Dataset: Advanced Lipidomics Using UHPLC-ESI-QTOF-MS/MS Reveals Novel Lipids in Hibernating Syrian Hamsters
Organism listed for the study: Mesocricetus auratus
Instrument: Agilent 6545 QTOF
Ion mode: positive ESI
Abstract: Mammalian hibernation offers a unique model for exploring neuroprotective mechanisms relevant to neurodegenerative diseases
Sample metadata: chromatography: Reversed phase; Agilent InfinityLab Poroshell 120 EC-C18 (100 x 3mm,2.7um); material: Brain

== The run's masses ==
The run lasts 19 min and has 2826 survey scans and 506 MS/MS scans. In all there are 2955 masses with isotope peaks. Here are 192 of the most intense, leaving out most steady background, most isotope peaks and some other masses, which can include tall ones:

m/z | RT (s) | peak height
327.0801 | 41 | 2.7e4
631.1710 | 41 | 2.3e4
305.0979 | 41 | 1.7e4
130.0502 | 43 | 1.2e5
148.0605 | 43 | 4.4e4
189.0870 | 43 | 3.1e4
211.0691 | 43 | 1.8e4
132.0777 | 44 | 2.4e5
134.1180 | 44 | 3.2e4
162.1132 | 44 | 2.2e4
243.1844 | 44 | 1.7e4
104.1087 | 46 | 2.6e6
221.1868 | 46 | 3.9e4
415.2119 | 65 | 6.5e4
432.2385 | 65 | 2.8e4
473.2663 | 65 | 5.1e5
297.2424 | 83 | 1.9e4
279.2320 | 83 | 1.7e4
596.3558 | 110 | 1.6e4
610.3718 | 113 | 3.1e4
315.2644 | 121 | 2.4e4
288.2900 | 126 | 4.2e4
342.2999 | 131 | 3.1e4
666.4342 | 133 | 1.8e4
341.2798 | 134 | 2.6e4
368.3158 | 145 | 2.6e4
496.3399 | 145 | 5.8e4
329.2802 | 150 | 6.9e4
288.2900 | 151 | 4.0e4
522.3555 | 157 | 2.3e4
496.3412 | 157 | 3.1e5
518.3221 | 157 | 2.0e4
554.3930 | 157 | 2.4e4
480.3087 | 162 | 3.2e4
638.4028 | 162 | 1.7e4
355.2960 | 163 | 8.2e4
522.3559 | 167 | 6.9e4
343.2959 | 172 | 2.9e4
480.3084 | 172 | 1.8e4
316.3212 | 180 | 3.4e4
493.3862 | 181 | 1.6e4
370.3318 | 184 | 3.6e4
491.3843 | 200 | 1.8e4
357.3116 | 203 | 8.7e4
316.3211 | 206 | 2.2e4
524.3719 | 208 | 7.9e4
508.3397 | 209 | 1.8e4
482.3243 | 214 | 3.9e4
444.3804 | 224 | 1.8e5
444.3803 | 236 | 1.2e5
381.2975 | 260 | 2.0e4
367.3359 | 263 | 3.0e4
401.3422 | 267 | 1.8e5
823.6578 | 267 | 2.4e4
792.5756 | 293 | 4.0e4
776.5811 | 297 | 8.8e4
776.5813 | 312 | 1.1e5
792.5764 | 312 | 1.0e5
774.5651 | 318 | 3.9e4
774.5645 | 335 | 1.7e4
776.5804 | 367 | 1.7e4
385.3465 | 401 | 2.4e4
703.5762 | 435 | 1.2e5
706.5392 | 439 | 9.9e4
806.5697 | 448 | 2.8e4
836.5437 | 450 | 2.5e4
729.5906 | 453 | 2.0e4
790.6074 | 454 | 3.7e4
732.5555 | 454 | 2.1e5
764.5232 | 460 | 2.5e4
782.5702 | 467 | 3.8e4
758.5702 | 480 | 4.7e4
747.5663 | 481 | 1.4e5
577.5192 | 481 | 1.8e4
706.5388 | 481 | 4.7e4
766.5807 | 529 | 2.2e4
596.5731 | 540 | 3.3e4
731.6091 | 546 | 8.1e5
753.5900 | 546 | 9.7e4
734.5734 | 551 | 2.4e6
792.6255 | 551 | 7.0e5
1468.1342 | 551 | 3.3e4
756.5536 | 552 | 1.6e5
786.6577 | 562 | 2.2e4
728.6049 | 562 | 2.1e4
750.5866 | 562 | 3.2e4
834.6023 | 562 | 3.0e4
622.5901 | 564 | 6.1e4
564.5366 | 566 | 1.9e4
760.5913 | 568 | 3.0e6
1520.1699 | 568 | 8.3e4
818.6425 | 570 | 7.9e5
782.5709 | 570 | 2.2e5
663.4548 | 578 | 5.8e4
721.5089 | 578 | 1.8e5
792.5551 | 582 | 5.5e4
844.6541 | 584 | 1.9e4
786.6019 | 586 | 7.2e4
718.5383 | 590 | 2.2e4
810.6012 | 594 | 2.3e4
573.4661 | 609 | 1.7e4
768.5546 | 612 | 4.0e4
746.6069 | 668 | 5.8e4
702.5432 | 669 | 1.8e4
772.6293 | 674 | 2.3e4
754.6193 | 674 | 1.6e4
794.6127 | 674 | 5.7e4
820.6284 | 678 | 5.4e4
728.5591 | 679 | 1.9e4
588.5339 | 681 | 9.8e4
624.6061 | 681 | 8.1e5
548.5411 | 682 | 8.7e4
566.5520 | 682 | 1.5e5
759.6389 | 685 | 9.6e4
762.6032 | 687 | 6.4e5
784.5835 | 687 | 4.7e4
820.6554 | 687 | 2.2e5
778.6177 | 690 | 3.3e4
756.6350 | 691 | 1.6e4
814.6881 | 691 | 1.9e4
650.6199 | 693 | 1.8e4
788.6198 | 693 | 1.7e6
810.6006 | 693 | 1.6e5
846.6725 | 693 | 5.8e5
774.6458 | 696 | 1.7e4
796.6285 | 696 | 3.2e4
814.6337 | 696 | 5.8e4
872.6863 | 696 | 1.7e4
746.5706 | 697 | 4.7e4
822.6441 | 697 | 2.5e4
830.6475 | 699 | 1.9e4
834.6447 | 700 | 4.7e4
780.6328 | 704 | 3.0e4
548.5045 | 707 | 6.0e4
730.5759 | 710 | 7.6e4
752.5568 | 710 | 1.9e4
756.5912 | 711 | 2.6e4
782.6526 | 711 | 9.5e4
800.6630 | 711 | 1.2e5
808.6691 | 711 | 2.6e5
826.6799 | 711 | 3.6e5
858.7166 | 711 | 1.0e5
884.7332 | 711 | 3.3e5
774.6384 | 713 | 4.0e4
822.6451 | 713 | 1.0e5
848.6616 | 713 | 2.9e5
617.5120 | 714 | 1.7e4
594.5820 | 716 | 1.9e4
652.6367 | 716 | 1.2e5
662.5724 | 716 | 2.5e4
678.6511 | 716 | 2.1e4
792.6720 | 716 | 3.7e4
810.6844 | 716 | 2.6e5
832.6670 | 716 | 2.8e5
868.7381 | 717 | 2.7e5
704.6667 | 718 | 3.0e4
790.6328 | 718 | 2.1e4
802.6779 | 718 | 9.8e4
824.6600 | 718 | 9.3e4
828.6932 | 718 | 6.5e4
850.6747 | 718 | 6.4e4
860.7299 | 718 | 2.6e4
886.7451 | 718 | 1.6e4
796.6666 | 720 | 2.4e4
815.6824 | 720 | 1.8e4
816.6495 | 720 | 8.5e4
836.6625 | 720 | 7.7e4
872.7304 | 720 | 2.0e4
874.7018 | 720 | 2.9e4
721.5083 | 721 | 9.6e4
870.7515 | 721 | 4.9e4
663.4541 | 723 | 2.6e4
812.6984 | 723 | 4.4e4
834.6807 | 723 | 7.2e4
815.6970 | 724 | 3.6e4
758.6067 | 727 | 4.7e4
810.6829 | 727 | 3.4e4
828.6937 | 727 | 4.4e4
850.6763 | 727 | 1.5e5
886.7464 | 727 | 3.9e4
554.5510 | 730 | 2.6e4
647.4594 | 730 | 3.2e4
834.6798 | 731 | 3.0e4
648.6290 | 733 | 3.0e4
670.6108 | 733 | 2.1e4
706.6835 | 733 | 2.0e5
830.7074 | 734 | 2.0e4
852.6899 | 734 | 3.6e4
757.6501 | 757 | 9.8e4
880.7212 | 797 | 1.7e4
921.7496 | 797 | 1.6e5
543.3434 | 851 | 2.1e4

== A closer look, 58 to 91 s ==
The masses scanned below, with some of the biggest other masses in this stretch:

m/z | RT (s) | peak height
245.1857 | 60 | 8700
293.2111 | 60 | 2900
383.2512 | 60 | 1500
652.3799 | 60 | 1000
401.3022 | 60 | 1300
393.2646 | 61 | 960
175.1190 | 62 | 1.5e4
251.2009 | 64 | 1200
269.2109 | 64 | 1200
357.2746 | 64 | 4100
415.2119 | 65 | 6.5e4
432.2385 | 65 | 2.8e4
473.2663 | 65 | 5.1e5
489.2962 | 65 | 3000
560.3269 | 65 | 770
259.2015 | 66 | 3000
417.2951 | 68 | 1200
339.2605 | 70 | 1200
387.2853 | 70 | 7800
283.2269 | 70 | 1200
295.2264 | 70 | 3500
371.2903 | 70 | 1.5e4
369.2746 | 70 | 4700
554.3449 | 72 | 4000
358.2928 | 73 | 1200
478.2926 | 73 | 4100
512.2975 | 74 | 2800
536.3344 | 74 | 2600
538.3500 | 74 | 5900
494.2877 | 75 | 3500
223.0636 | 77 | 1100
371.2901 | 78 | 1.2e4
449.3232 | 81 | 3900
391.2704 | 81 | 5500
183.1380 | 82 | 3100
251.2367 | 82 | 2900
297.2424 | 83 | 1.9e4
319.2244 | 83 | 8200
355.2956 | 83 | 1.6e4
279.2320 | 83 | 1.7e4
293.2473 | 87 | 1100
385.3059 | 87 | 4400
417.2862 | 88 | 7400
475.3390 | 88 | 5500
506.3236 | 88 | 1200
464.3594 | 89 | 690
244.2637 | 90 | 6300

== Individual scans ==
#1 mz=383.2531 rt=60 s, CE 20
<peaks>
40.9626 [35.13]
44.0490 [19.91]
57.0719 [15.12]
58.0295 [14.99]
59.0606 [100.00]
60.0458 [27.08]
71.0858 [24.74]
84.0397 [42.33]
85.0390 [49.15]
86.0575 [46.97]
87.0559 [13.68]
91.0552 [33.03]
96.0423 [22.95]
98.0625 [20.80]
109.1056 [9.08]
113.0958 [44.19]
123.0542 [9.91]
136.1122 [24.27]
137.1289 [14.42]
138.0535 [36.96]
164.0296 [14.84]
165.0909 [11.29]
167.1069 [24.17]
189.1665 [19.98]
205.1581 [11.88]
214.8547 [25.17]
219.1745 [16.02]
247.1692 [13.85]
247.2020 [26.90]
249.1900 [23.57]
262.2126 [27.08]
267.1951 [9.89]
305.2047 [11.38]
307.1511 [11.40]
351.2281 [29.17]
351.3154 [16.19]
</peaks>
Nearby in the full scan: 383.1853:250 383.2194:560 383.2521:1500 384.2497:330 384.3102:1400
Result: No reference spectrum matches. Formula candidates: C19H32N6NaO+ 0.37. Losses from the precursor: CH4O to 351.2281, C6H6 to 305.2047. Low-mass fragments fit 85.0390 C3H5N2O+, 71.0858 C5H11+, 60.0458 C2H6NO+, 59.0606 C2H7N2+, 44.0490 C2H6N+.

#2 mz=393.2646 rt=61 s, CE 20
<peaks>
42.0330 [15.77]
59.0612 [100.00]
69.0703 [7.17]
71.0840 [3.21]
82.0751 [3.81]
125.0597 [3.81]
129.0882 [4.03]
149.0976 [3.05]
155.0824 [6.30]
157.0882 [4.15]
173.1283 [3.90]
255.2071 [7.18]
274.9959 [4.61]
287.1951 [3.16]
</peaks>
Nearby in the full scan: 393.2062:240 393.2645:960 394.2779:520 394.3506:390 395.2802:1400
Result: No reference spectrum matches. Formula: undetermined. Low-mass fragments fit 69.0703 C5H9+, 59.0612 C2H7N2+, 42.0330 C2H4N+.

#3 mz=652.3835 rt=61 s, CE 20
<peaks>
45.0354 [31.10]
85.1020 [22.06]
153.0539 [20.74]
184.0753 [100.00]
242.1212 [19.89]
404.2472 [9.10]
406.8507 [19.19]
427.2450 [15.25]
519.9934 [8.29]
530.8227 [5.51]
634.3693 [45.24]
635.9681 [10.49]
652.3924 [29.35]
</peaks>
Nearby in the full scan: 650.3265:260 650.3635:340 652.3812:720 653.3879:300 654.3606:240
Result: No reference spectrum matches. Formula: undetermined. Losses from the precursor: H2O to 634.3693. Low-mass fragments fit 85.1020 C6H13+.

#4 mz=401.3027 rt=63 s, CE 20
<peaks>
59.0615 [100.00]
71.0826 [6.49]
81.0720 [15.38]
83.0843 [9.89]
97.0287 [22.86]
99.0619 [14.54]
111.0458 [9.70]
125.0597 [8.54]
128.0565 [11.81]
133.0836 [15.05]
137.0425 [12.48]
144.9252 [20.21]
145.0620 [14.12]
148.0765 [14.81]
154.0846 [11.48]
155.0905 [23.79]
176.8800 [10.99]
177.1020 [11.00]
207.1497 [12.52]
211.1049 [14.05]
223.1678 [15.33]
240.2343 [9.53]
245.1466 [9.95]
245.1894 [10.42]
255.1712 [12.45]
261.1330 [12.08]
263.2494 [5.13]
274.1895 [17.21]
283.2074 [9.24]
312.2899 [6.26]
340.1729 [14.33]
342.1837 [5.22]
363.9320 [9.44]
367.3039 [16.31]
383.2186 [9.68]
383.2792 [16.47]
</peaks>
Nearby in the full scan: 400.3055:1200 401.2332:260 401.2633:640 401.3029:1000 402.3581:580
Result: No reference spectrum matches. Formula: undetermined. Low-mass fragments fit 111.0458 C6H7O2+, 83.0843 C6H11+, 59.0615 C2H7N2+. The spectrum may be mixed.

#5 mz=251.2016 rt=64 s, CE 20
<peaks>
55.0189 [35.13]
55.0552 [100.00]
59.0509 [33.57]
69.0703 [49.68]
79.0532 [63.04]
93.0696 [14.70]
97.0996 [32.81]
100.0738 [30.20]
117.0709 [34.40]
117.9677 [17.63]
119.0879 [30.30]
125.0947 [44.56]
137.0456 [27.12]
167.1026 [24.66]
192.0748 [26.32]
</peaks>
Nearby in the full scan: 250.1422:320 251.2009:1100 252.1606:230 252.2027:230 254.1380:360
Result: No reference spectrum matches. Formula: undetermined. Low-mass fragments fit 97.0996 C7H13+, 69.0703 C5H9+, 59.0509 C3H7O+, 55.0552 C4H7+, 55.0189 C3H3O+.

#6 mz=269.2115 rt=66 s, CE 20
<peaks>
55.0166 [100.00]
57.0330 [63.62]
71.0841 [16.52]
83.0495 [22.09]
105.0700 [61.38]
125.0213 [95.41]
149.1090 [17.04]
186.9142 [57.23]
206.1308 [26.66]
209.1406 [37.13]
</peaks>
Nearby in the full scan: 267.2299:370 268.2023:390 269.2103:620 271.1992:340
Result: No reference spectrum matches. Formula: undetermined. Low-mass fragments fit 71.0841 C5H11+, 57.0330 C3H5O+, 55.0166 C3H3O+.

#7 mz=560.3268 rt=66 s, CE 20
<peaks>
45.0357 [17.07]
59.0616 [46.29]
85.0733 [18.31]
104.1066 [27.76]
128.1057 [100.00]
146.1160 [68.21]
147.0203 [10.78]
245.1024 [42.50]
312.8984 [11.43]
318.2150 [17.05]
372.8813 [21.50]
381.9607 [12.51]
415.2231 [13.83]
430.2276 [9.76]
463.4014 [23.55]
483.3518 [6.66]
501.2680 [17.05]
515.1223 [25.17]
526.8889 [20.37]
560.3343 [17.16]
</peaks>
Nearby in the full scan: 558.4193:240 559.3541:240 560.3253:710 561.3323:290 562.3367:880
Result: Best ion formula, uncertain: C26H52NNaO8P+. Another ion of the same compound would help confirm this.

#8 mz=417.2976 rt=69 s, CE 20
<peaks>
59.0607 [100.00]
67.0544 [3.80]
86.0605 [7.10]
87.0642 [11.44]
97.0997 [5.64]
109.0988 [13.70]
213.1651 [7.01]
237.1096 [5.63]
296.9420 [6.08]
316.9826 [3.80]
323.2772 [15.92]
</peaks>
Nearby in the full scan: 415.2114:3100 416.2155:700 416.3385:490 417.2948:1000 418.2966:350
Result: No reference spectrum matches. Formula: undetermined. Low-mass fragments fit 97.0997 C7H13+, 86.0605 C4H8NO+, 59.0607 C2H7N2+.

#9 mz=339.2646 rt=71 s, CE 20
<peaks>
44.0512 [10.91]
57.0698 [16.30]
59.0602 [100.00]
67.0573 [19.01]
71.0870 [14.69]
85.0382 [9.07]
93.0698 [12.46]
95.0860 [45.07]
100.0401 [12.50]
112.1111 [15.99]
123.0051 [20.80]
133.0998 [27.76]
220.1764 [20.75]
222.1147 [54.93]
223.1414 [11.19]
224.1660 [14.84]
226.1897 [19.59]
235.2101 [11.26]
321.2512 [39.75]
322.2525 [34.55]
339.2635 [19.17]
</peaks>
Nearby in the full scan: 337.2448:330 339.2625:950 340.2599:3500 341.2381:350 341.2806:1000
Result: Best ion formula, uncertain: C19H35N2O3+. Another ion of the same compound would help confirm this.

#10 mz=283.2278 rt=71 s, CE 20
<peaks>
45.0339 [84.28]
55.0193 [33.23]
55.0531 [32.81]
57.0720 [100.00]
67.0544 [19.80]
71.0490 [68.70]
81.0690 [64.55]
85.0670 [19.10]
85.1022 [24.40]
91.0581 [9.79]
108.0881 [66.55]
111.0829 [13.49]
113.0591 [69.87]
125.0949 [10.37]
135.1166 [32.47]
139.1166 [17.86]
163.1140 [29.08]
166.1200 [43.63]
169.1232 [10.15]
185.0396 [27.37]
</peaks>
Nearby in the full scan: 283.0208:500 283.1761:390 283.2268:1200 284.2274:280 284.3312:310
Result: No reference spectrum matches. Formula: undetermined. Low-mass fragments fit 85.1022 C6H13+, 55.0531 C4H7+, 55.0193 C3H3O+, 45.0339 C2H5O+.

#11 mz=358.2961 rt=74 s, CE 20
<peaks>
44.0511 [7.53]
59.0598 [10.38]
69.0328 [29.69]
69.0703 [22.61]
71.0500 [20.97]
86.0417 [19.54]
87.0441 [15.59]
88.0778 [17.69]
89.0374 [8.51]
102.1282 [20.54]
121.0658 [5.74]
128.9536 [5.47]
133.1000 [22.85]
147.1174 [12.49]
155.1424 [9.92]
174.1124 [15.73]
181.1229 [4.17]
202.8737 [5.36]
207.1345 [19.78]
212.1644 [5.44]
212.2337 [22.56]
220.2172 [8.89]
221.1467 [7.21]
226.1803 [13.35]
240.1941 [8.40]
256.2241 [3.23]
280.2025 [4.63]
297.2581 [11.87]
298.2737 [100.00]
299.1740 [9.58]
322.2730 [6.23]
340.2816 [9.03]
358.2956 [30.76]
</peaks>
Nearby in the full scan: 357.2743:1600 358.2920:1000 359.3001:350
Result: Best ion formula, uncertain: C20H40NO4+.

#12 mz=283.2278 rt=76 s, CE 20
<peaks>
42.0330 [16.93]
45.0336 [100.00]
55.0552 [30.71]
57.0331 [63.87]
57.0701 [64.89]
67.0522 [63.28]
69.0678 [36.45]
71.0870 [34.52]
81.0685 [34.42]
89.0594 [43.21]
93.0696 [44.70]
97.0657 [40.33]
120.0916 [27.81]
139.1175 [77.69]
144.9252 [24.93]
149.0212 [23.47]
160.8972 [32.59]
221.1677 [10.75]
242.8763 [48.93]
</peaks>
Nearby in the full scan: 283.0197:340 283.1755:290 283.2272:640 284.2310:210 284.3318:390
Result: Best ion formula, uncertain: C17H31O3+. The call may need more than this one scan.

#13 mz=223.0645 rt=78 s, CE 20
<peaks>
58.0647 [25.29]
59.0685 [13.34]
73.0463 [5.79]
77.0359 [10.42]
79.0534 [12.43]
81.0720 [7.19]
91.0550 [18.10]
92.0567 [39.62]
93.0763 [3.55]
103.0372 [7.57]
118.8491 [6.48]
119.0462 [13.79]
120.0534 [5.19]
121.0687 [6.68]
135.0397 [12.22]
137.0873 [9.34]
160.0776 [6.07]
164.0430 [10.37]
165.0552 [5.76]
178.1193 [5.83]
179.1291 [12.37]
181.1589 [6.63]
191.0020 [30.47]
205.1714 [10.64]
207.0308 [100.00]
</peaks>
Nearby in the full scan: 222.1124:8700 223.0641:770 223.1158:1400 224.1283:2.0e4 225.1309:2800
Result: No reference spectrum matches. Formula: undetermined. Low-mass fragments fit 103.0372 C4H7O3+, 58.0647 C3H8N+. The spectrum may be mixed.

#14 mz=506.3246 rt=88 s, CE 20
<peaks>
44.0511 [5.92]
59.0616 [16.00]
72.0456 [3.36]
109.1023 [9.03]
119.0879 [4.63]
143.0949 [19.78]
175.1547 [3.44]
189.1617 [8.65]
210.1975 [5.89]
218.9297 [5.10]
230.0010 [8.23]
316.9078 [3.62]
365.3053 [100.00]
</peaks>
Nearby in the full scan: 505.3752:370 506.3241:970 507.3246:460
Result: [M+H]+ of LPE 20:2, C25H48NO7P (rule-based lipid annotation). Double-bond position and branching are not determined.

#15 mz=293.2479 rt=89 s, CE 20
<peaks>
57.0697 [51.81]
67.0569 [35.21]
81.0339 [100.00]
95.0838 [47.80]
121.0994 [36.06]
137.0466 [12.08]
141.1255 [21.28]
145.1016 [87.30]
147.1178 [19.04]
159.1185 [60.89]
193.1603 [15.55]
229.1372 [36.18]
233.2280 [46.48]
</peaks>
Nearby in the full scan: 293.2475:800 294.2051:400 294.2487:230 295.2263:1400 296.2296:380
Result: Best ion formula, uncertain: C19H33O2+. The call may need more than this one scan.

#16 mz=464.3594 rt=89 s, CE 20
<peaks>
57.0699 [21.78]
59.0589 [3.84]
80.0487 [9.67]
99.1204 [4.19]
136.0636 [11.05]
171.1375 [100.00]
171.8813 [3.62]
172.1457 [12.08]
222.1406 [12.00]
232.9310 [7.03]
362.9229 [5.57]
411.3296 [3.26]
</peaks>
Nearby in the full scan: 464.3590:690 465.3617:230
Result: [M+NH4]+ of C24H46O7; a weak lead is Tetraethylene glycol di(2-ethylhexanoate), CCCCC(CC)C(=O)OCCOCCOCCOCCOC(=O)C(CC)CCCC or something close to it.
Candidates for C24H46O7 [M+NH4]+, with the chance of each: Tetraethylene glycol di(2-ethylhexanoate), CCCCC(CC)C(=O)OCCOCCOCCOCCOC(=O)C(CC)CCCC (0.07); CCCCCCCC(=O)OCCOCCOCCOCCOC(=O)C(CC)CCCC (0.04); CC(C)CCCCC(=O)OCCOCCOCCOCCOC(=O)CCCCC(C)C (0.04); other (0.85)

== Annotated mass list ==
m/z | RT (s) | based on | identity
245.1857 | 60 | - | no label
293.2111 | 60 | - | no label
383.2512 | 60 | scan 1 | no label
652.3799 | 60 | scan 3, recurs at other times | no label (perhaps background, or a peak's tail)
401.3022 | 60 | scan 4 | no label
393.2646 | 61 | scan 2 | no label
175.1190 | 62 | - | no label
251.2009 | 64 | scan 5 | no label
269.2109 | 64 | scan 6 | no label
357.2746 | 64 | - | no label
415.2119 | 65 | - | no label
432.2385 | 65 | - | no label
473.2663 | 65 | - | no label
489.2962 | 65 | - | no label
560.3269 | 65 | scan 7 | tentatively C26H52NNaO8P+
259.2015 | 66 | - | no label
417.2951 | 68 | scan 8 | no label
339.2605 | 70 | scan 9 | tentatively C19H35N2O3+
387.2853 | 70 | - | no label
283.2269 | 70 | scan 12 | tentatively C17H31O3+
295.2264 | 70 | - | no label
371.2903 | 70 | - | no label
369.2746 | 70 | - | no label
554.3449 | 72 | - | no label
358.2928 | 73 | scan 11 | tentatively C20H40NO4+
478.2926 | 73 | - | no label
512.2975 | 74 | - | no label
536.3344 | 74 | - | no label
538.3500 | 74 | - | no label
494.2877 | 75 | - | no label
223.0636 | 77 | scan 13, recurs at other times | no label (perhaps background, or a peak's tail)
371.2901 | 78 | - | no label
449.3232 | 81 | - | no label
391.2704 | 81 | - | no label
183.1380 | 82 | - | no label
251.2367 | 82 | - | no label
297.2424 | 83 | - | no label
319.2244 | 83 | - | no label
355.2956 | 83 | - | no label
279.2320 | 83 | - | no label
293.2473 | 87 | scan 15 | tentatively C19H33O2+
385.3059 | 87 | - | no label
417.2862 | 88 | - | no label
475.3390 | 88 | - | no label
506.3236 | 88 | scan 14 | LPE 20:2, C25H48NO7P [M+H]+
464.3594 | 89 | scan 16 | tentatively Tetraethylene glycol di(2-ethylhexanoate) or an isomer, C24H46O7 [M+NH4]+, usually a lab contaminant
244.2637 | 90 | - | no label